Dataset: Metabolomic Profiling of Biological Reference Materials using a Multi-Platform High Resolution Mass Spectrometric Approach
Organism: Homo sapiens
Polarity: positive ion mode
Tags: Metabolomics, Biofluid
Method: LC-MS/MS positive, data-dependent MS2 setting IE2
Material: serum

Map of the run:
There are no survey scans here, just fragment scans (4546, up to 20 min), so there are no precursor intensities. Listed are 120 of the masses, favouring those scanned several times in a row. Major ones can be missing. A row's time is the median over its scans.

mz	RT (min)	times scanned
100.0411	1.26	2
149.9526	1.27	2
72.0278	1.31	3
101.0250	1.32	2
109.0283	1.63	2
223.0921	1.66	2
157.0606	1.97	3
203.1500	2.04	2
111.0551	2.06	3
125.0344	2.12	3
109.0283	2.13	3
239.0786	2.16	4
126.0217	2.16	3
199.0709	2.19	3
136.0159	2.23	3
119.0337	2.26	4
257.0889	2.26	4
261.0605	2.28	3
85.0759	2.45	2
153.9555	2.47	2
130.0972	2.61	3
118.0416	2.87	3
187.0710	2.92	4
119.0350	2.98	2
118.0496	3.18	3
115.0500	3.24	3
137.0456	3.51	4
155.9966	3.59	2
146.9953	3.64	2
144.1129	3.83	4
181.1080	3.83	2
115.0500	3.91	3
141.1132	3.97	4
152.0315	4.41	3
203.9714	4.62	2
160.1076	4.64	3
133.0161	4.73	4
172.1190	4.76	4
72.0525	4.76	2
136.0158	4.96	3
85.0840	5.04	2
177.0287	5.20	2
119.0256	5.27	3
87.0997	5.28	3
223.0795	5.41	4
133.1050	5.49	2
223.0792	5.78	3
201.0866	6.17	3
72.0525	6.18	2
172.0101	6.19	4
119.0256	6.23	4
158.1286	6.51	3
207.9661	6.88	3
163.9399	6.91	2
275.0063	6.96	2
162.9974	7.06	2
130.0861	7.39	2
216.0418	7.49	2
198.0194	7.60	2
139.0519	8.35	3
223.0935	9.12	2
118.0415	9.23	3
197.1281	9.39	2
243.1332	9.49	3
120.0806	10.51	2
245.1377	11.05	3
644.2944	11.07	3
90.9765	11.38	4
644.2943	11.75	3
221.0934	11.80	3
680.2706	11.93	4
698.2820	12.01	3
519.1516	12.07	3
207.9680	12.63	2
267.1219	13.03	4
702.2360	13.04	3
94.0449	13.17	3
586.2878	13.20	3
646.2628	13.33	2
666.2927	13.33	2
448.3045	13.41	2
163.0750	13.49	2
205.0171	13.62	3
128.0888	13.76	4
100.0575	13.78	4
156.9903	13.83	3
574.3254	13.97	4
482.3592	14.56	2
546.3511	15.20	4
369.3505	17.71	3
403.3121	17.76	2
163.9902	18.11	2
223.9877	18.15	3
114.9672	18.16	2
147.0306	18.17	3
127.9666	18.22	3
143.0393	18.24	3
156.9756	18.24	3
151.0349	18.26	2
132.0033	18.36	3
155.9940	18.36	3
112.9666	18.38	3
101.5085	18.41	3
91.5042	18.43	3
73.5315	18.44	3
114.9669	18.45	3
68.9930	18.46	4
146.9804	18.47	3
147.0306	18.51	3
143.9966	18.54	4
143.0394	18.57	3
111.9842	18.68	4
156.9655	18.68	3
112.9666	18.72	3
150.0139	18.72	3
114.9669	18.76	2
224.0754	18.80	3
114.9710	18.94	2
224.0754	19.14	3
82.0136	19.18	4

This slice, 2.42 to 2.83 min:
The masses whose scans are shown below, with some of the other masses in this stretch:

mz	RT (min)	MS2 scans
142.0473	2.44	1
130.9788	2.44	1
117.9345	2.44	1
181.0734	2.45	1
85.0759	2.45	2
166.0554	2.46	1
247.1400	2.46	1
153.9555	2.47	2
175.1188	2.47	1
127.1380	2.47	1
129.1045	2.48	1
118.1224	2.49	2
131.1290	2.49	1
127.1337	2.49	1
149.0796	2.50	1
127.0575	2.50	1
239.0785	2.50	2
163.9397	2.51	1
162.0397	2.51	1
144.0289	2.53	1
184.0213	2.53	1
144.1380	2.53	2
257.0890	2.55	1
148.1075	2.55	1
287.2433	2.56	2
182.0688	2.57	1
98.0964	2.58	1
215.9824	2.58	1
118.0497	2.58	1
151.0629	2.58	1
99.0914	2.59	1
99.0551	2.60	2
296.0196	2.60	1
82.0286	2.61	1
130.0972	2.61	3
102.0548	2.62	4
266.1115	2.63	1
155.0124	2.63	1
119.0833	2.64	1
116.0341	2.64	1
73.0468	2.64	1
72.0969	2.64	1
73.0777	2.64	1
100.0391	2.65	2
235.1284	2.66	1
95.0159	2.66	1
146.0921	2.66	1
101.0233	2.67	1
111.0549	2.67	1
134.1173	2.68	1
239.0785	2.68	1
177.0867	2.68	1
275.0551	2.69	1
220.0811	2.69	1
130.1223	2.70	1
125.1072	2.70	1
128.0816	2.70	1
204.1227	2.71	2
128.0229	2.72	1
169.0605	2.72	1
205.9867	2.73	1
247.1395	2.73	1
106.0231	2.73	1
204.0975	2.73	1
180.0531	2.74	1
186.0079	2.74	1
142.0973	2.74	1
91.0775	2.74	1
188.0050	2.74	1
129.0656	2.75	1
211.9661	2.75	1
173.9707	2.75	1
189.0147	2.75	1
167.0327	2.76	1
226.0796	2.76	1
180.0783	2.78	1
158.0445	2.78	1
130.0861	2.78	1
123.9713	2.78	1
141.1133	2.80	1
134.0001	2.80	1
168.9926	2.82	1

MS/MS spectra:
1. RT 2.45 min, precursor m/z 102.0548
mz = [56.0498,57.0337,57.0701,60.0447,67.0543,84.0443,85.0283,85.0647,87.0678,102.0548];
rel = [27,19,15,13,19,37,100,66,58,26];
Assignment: The ion is C4H8NO2+. Estimated probability 0.90.
Assigned peaks:
  102.0548: C4H8NO2+ precursor
  85.0283: C4H5O2+ (loss of NH3)
  84.0443: C4H6NO+ (loss of H2O)
  60.0447: C2H6NO+ (loss of C2H2O)
  57.0337: C3H5O+ (loss of CH3NO)
  56.0498: C3H6N+ (loss of CH2O2)

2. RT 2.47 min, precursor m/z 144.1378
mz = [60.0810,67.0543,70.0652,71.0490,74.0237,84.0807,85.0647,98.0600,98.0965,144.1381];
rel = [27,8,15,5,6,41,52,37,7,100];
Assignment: The ion is C8H18NO+. Estimated probability 1.00.
Structure candidates for C8H18NO [M]+, most likely first:
  trimethyl(5-oxopentyl)azanium, C[N+](C)(C)CCCCC=O: 10%
  N,N,N-trimethyl-N-(4-oxopentyl)ammonium, CC(=O)CCC[N+](C)(C)C: 6%
  CC(CC=O)C[N+](C)(C)C (in silico): 3%
  other: 81%
Assigned peaks:
  144.1381: C8H18NO+ precursor
  98.0965: C6H12N+ (loss of C2H6O)
  85.0647: C5H9O+ (loss of C3H9N)
  84.0807: C5H10N+ (loss of C3H8O)
  71.0490: C4H7O+ (loss of C4H11N)
  70.0652: C4H8N+ (loss of C4H10O)
  67.0543: C5H7+
  60.0810: C3H10N+ (loss of C5H8O)

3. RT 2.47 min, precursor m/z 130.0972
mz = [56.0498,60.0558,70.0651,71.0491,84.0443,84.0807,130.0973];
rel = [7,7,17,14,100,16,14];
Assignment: The ion is C5H12N3O+. Possibly formed in the source. Estimated probability 0.98.
Assigned peaks:
  130.0973: C5H12N3O+ precursor
  84.0443: C4H6NO+ (loss of CH6N2)
  71.0491: C4H7O+ (loss of CH5N3)
  70.0651: C4H8N+ (loss of CH4N2O)
  56.0498: C3H6N+ (loss of C2H6N2O)

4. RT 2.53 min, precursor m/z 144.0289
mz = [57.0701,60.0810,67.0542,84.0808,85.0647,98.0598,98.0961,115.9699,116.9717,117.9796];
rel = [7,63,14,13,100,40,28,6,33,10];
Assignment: Unassigned.

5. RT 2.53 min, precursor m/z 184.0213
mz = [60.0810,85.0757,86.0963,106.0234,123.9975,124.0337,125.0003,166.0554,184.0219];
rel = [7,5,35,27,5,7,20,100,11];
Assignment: No annotation.

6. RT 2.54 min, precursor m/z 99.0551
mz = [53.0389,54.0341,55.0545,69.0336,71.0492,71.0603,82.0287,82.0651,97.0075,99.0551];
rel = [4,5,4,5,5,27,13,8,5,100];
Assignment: The ion is C4H7N2O+. Estimated probability 1.00.
Assigned peaks:
  99.0551: C4H7N2O+ precursor
  82.0287: C4H4NO+ (loss of NH3)
  71.0603: C3H7N2+ (loss of CO)
  54.0341: C3H4N+ (loss of CH3NO)

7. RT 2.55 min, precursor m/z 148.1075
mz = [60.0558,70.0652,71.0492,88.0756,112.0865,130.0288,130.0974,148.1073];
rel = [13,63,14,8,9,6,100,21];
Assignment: [M+H]+ of C5H13N3O2, probably 2-(4,4-dihydroxybutyl)guanidine, NC(N)=NCCCC(O)O. Estimated probability 0.71. Likely class: Organonitrogen compounds.
Structure candidates for C5H13N3O2 [M+H]+, most likely first:
  2-(4,4-dihydroxybutyl)guanidine, NC(N)=NCCCC(O)O: 71%
  other: 29%
Assigned peaks:
  148.1073: C5H14N3O2+ precursor
  130.0974: C5H12N3O+ (loss of H2O)
  112.0865: C5H10N3+ (loss of 2 H2O)
  88.0756: C4H10NO+ (loss of CH4N2O)
  71.0492: C4H7O+ (loss of CH7N3O)
  70.0652: C4H8N+ (loss of CH6N2O2)

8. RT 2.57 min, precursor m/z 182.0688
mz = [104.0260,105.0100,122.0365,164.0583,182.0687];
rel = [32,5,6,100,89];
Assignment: Tentative formulas, best first: C5H13ClN3O2+, score 0.12. Neutral losses: H2O to 164.0583.

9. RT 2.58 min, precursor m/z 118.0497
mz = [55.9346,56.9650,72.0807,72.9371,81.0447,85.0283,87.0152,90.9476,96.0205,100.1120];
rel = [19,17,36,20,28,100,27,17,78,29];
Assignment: C4H8NO3+; most likely C4H7NO3 as [M+H]+. No structure assigned.

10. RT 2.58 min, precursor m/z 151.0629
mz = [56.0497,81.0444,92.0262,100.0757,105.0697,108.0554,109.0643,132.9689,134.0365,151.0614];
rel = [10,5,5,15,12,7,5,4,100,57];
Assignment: Tentative formulas, best first: C5H12ClN2O+, score 0.21. Neutral losses: NH3 to 134.0365. Small ions: 109.0643 C7H9O+, 108.0554 C5H6N3+, 105.0697 C8H9+, 100.0757 C5H10NO+, 56.0497 C3H6N+.

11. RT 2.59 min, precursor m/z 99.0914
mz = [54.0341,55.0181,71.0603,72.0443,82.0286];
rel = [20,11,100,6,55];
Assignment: The ion is C5H11N2+. Estimated probability 0.99.
Assigned peaks:
  71.0603: C3H7N2+ (loss of C2H4)
  54.0341: C3H4N+ (loss of C2H7N)

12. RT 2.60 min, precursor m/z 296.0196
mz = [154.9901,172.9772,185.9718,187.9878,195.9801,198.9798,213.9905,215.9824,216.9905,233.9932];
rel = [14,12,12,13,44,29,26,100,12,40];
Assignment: Likely inorganic or metal-containing ion. Estimated probability 0.80.

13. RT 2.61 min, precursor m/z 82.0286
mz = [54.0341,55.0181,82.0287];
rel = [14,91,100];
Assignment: The ion is C4H4NO+. Estimated probability 1.00.
Assigned peaks:
  82.0287: C4H4NO+ precursor
  55.0181: C3H3O+ (loss of HCN)
  54.0341: C3H4N+ (loss of CO)

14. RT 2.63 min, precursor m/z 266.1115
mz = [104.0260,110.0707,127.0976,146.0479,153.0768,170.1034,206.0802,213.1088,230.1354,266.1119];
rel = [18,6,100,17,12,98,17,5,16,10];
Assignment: Neutral losses: HCl to 230.1354. Small ions: 170.1034 C6H12N5O+, 127.0976 C5H11N4+, 110.0707 C5H8N3+.

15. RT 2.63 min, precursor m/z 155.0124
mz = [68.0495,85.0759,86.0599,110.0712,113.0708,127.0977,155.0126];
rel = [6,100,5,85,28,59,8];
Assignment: No confident match or formula.

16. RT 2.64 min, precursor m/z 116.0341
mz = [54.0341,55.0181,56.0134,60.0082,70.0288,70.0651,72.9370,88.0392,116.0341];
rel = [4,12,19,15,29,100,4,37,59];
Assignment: The ion is C4H6NO3+. Another ion of the same compound would help confirm this. Estimated probability 0.92.
Assigned peaks:
  116.0341: C4H6NO3+ precursor
  88.0392: C3H6NO2+ (loss of CO)
  70.0288: C3H4NO+ (loss of CH2O2)
  60.0082: CH2NO2+ (loss of C3H4O)
  56.0134: C2H2NO+ (loss of C2H4O2)
  55.0181: C3H3O+ (loss of CH3NO2)
  54.0341: C3H4N+ (loss of CH2O3)

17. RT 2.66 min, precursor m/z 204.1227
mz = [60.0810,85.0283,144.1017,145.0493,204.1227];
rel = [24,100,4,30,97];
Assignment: The ion is C9H18NO4+. Estimated probability 1.00.
Assigned peaks:
  204.1227: C9H18NO4+ precursor
  145.0493: C6H9O4+ (loss of C3H9N)
  144.1017: C7H14NO2+ (loss of C2H4O2)
  85.0283: C4H5O2+
  60.0810: C3H10N+

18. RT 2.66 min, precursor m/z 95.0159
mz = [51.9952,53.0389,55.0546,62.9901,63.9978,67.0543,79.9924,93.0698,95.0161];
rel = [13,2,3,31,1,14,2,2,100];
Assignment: The ion is C2H7O2S+. Estimated probability 0.98. Likely class: Sulfonyls.
Assigned peaks:
  95.0161: C2H7O2S+ precursor
  62.9901: CH3OS+ (loss of CH4O)

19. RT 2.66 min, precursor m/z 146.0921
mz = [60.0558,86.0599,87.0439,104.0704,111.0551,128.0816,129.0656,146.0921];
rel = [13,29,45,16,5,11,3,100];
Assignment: [M+H]+ of 4-guanidinobutanoic acid (C5H11N3O2); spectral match. NC(N)=NCCCC(=O)O.
Assigned peaks:
  146.0921: C5H12N3O2+ precursor
  129.0656: C5H9N2O2+ (loss of NH3)
  128.0816: C5H10N3O+ (loss of H2O)
  111.0551: C5H7N2O+ (loss of H2O + NH3)
  104.0704: C4H10NO2+ (loss of CH2N2)
  87.0439: C4H7O2+ from *CCCC(=O)O
  86.0599: C4H8NO+ (loss of CH4N2O)

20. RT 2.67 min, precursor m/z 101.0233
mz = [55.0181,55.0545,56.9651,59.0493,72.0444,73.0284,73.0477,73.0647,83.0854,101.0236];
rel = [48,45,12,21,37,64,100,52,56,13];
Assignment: Ion formula probably C4H5O3+. Possibly formed in the source. Much of the strong signal is not assigned to this ion.

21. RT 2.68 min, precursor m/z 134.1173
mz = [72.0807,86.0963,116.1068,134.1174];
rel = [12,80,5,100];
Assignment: The ion is C6H16NO2+. Estimated probability 1.00.
Assigned peaks:
  134.1174: C6H16NO2+ precursor
  116.1068: C6H14NO+ (loss of H2O)
  86.0963: C5H12N+ (loss of CH4O2)
  72.0807: C4H10N+ (loss of C2H6O2)

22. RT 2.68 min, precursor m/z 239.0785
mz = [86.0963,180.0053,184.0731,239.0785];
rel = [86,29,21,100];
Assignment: Ion formula probably C9H16KN2O3+. Another ion of the same compound would help confirm this. Estimated probability 0.71.
Assigned peaks:
  239.0785: C9H16KN2O3+ precursor
  180.0053: C6H7KNO3+ (loss of C3H9N)
  86.0963: C5H12N+

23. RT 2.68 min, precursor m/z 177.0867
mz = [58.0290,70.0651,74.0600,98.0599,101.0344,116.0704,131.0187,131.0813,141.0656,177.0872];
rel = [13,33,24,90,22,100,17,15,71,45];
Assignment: The ion is C6H13N2O4+. Estimated probability 0.99.
Assigned peaks:
  177.0872: C6H13N2O4+ precursor
  141.0656: C6H9N2O2+ (loss of 2 H2O)
  131.0813: C5H11N2O2+ (loss of CH2O2)
  116.0704: C5H10NO2+ (loss of CH3NO2)
  101.0344: C3H5N2O2+ (loss of C3H8O2)
  98.0599: C5H8NO+ (loss of CH5NO3)
  74.0600: C3H8NO+
  70.0651: C4H8N+
  58.0290: C2H4NO+

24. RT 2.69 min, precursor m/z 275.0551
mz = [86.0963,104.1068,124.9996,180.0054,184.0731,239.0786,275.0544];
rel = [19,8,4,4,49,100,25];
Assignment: Tentative formulas, best first: C12H13ClN2NaO2+, score 0.09. Neutral losses: HCl to 239.0786.

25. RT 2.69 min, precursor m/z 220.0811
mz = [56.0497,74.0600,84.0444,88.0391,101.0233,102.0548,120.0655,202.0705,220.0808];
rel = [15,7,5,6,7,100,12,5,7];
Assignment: [M+H]+, C8H13NO6, NC(CCOC(=O)CCC(=O)O)C(=O)O, O-succinyl-homoserine [level 2] Isomers are not excluded.
Assigned peaks:
  220.0808: C8H14NO6+ precursor
  202.0705: C8H12NO5+ (loss of H2O)
  120.0655: C4H10NO3+ from *OCCC(N)C(=O)O
  102.0548: C4H8NO2+ from *CCC(N)C(=O)O
  101.0233: C4H5O3+ from *C(=O)CCC(=O)O
  84.0444: C4H6NO+
  74.0600: C3H8NO+
  56.0497: C3H6N+

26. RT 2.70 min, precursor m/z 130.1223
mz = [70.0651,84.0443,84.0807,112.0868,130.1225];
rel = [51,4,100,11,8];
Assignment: C7H16NO+; most likely C7H15NO as [M+H]+. No structure assigned. Estimated probability 0.93.
Assigned peaks:
  130.1225: C7H16NO+ precursor
  84.0807: C5H10N+ (loss of C2H6O)
  70.0651: C4H8N+ (loss of C3H8O)

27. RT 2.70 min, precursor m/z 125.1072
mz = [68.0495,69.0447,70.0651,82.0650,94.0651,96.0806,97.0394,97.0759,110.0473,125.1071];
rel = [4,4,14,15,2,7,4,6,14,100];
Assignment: The ion is C7H13N2+. Estimated probability 1.00.
Assigned peaks:
  125.1071: C7H13N2+ precursor
  97.0759: C5H9N2+ (loss of C2H4)
  96.0806: C6H10N+ (loss of CH3N)
  94.0651: C6H8N+ (loss of CH5N)
  82.0650: C5H8N+ (loss of C2H5N)
  70.0651: C4H8N+ (loss of C3H5N)
  69.0447: C3H5N2+ (loss of C4H8)
  68.0495: C4H6N+ (loss of C3H7N)

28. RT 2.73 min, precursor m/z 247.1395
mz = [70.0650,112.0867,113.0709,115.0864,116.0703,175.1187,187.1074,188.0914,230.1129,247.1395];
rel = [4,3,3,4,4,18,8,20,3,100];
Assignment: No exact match. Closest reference: a known compound, CCC(=O)NC(CCCN=C(N)N)C(=O)O ([M+H]+ 231.1452), shifted by +15.9949 (+O). (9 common, 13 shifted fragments) So [M+H]+ of C9H18N4O4. Probably an extra oxygen (hydroxylated or oxidized form); the site is not known. The scaffold is a hypothesis.
Assigned peaks:
  247.1395: C9H19N4O4+ precursor
  230.1129: C9H16N3O4+ (loss of NH3)
  188.0914: C8H14NO4+ (loss of CH5N3)
  187.1074: C8H15N2O3+ (loss of CH4N2O)
  175.1187: C6H15N4O2+ (loss of C3H4O2)
  116.0703: C5H10NO2+
  115.0864: C5H11N2O+
  113.0709: C5H9N2O+
  112.0867: C5H10N3+
  70.0650: C4H8N+

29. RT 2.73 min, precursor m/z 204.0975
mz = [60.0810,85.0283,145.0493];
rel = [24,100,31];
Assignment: The ion is C7H14N3O4+. Another ion of the same compound would help confirm this. Estimated probability 0.93.
Assigned peaks:
  145.0493: C6H9O4+ (loss of CH5N3)
  85.0283: C4H5O2+
  60.0810: C3H10N+

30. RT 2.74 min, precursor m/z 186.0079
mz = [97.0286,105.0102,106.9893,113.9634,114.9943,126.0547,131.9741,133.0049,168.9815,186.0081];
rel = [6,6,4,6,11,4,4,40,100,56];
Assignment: Neutral losses: NH3 to 168.9815. Small ions: 97.0286 C5H5O2+.

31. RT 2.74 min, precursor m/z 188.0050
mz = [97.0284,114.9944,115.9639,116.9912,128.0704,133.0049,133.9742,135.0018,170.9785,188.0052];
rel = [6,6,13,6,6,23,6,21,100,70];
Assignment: Neutral losses: NH3 to 170.9785.

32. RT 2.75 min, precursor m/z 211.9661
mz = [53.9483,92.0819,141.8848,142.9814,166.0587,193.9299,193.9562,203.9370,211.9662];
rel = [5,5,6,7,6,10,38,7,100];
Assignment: Likely inorganic or metal-containing ion. Estimated probability 0.80.

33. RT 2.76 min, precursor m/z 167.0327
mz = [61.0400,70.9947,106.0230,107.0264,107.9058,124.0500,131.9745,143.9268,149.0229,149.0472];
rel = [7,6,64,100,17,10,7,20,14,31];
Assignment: Neutral losses: H2O to 149.0229.

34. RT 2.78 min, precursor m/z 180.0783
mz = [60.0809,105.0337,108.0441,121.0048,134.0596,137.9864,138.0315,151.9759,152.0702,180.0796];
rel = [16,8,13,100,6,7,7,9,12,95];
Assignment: Tentative formulas, best first: C6H15NO3P+, score 0.27. Neutral losses: C3H9N to 121.0048. Small ions: 152.0702 C8H10NO2+, 108.0441 C6H6NO+, 60.0809 C3H10N+.

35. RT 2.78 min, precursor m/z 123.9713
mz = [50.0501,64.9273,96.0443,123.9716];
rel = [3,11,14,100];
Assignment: Ion formula probably C3H4Cl2N+. Possibly formed in the source.

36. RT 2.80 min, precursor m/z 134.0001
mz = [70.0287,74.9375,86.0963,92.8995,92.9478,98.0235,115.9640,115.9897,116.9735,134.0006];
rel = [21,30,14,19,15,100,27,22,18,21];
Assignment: C4H5ClNO2+; most likely C4H4ClNO2 as [M+H]+. No structure assigned. Estimated probability 0.90.
Structure candidates for C4H4ClNO2 [M+H]+, most likely first:
  N-Chlorosuccinimide, O=C1CCC(=O)N1Cl: 36%
  other: 64%
Assigned peaks:
  134.0006: C4H5ClNO2+ precursor
  116.9735: C4H2ClO2+ (loss of NH3)
  115.9897: C4H3ClNO+ (loss of H2O)
  98.0235: C4H4NO2+ (loss of HCl)
  70.0287: C3H4NO+ (loss of CHClO)

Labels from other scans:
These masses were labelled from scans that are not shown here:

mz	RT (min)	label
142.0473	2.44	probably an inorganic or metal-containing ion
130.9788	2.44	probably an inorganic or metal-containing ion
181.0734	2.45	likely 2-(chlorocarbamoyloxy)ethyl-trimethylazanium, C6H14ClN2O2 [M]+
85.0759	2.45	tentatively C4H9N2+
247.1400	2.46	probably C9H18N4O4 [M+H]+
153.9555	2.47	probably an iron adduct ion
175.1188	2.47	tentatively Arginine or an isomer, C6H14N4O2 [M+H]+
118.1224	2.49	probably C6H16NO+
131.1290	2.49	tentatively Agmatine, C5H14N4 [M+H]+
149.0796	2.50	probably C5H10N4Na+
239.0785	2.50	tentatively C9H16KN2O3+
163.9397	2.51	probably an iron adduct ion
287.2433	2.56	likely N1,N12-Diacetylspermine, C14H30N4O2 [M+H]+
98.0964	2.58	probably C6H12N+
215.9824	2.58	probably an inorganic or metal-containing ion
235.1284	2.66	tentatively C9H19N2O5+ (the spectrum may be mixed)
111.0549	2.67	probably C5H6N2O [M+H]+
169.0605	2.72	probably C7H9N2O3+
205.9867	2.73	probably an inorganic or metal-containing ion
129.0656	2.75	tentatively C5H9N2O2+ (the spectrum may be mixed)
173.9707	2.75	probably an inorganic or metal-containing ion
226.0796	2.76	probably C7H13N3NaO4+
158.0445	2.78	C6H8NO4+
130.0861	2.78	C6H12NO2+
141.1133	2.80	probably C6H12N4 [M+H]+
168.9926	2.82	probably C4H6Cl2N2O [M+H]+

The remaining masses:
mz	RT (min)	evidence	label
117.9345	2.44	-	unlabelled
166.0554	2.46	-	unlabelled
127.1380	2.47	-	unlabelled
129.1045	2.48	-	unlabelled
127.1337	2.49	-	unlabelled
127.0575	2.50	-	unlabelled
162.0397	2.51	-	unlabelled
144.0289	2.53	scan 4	unlabelled
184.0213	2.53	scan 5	unlabelled
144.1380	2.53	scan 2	C8H18NO+
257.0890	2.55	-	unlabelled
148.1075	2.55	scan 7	likely 2-(4,4-dihydroxybutyl)guanidine, C5H13N3O2 [M+H]+
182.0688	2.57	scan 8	unlabelled
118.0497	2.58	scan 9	probably C4H7NO3 [M+H]+
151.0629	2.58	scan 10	unlabelled
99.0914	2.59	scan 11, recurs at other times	C5H11N2+ (perhaps background, or a peak's tail)
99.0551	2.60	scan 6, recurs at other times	C4H7N2O+ (perhaps background, or a peak's tail)
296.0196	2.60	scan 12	probably an inorganic or metal-containing ion
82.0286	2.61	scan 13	C4H4NO+
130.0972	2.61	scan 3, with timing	probably [M+H-H2O]+ of the molecule that gives 148.1075 (likely 2-(4,4-dihydroxybutyl)guanidine)
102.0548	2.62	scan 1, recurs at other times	C4H8NO2+ (perhaps background, or a peak's tail)
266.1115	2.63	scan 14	unlabelled
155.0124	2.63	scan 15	unlabelled
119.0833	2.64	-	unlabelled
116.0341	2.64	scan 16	probably C4H6NO3+
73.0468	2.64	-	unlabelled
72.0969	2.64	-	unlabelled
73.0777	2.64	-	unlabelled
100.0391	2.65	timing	probably [M+H-H2O]+ of the molecule that gives 118.0497 (C4H7NO3)
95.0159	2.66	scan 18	C2H7O2S+
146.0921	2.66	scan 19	putatively 4-guanidinobutanoic acid, C5H11N3O2 [M+H]+
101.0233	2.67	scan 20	tentatively C4H5O3+ (the spectrum may be mixed)
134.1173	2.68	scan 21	C6H16NO2+
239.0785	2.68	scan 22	tentatively C9H16KN2O3+
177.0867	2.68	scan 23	C6H13N2O4+
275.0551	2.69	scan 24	unlabelled
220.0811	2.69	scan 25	putatively O-succinyl-homoserine, C8H13NO6 [M+H]+
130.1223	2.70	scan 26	probably C7H15NO [M+H]+
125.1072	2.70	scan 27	C7H13N2+
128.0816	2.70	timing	probably [M+H-H2O]+ of the molecule that gives 146.0921 (putatively 4-guanidinobutanoic acid)
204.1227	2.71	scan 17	C9H18NO4+
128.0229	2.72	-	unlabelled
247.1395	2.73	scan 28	probably C9H18N4O4 [M+H]+
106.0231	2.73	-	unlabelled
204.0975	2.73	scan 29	probably C7H14N3O4+
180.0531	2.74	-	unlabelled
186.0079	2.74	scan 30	unlabelled
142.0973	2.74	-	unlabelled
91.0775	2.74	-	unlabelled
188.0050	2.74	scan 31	unlabelled
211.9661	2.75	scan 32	probably an inorganic or metal-containing ion
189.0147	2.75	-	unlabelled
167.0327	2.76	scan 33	unlabelled
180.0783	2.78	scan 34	unlabelled
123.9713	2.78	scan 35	tentatively C3H4Cl2N+
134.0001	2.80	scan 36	probably C4H4ClNO2 [M+H]+

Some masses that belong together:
- At 2.55 min, 2 masses probably come from one molecule, likely 2-(4,4-dihydroxybutyl)guanidine (C5H13N3O2): 148.1075 [M+H]+ and 130.0972 [M+H-H2O]+.
- At 2.58 min, 2 masses probably come from one molecule, C4H7NO3: 118.0497 [M+H]+ and 100.0391 [M+H-H2O]+.
- At 2.66 min, 2 masses probably come from one molecule, putatively 4-guanidinobutanoic acid (C5H11N3O2): 146.0921 [M+H]+ and 128.0816 [M+H-H2O]+.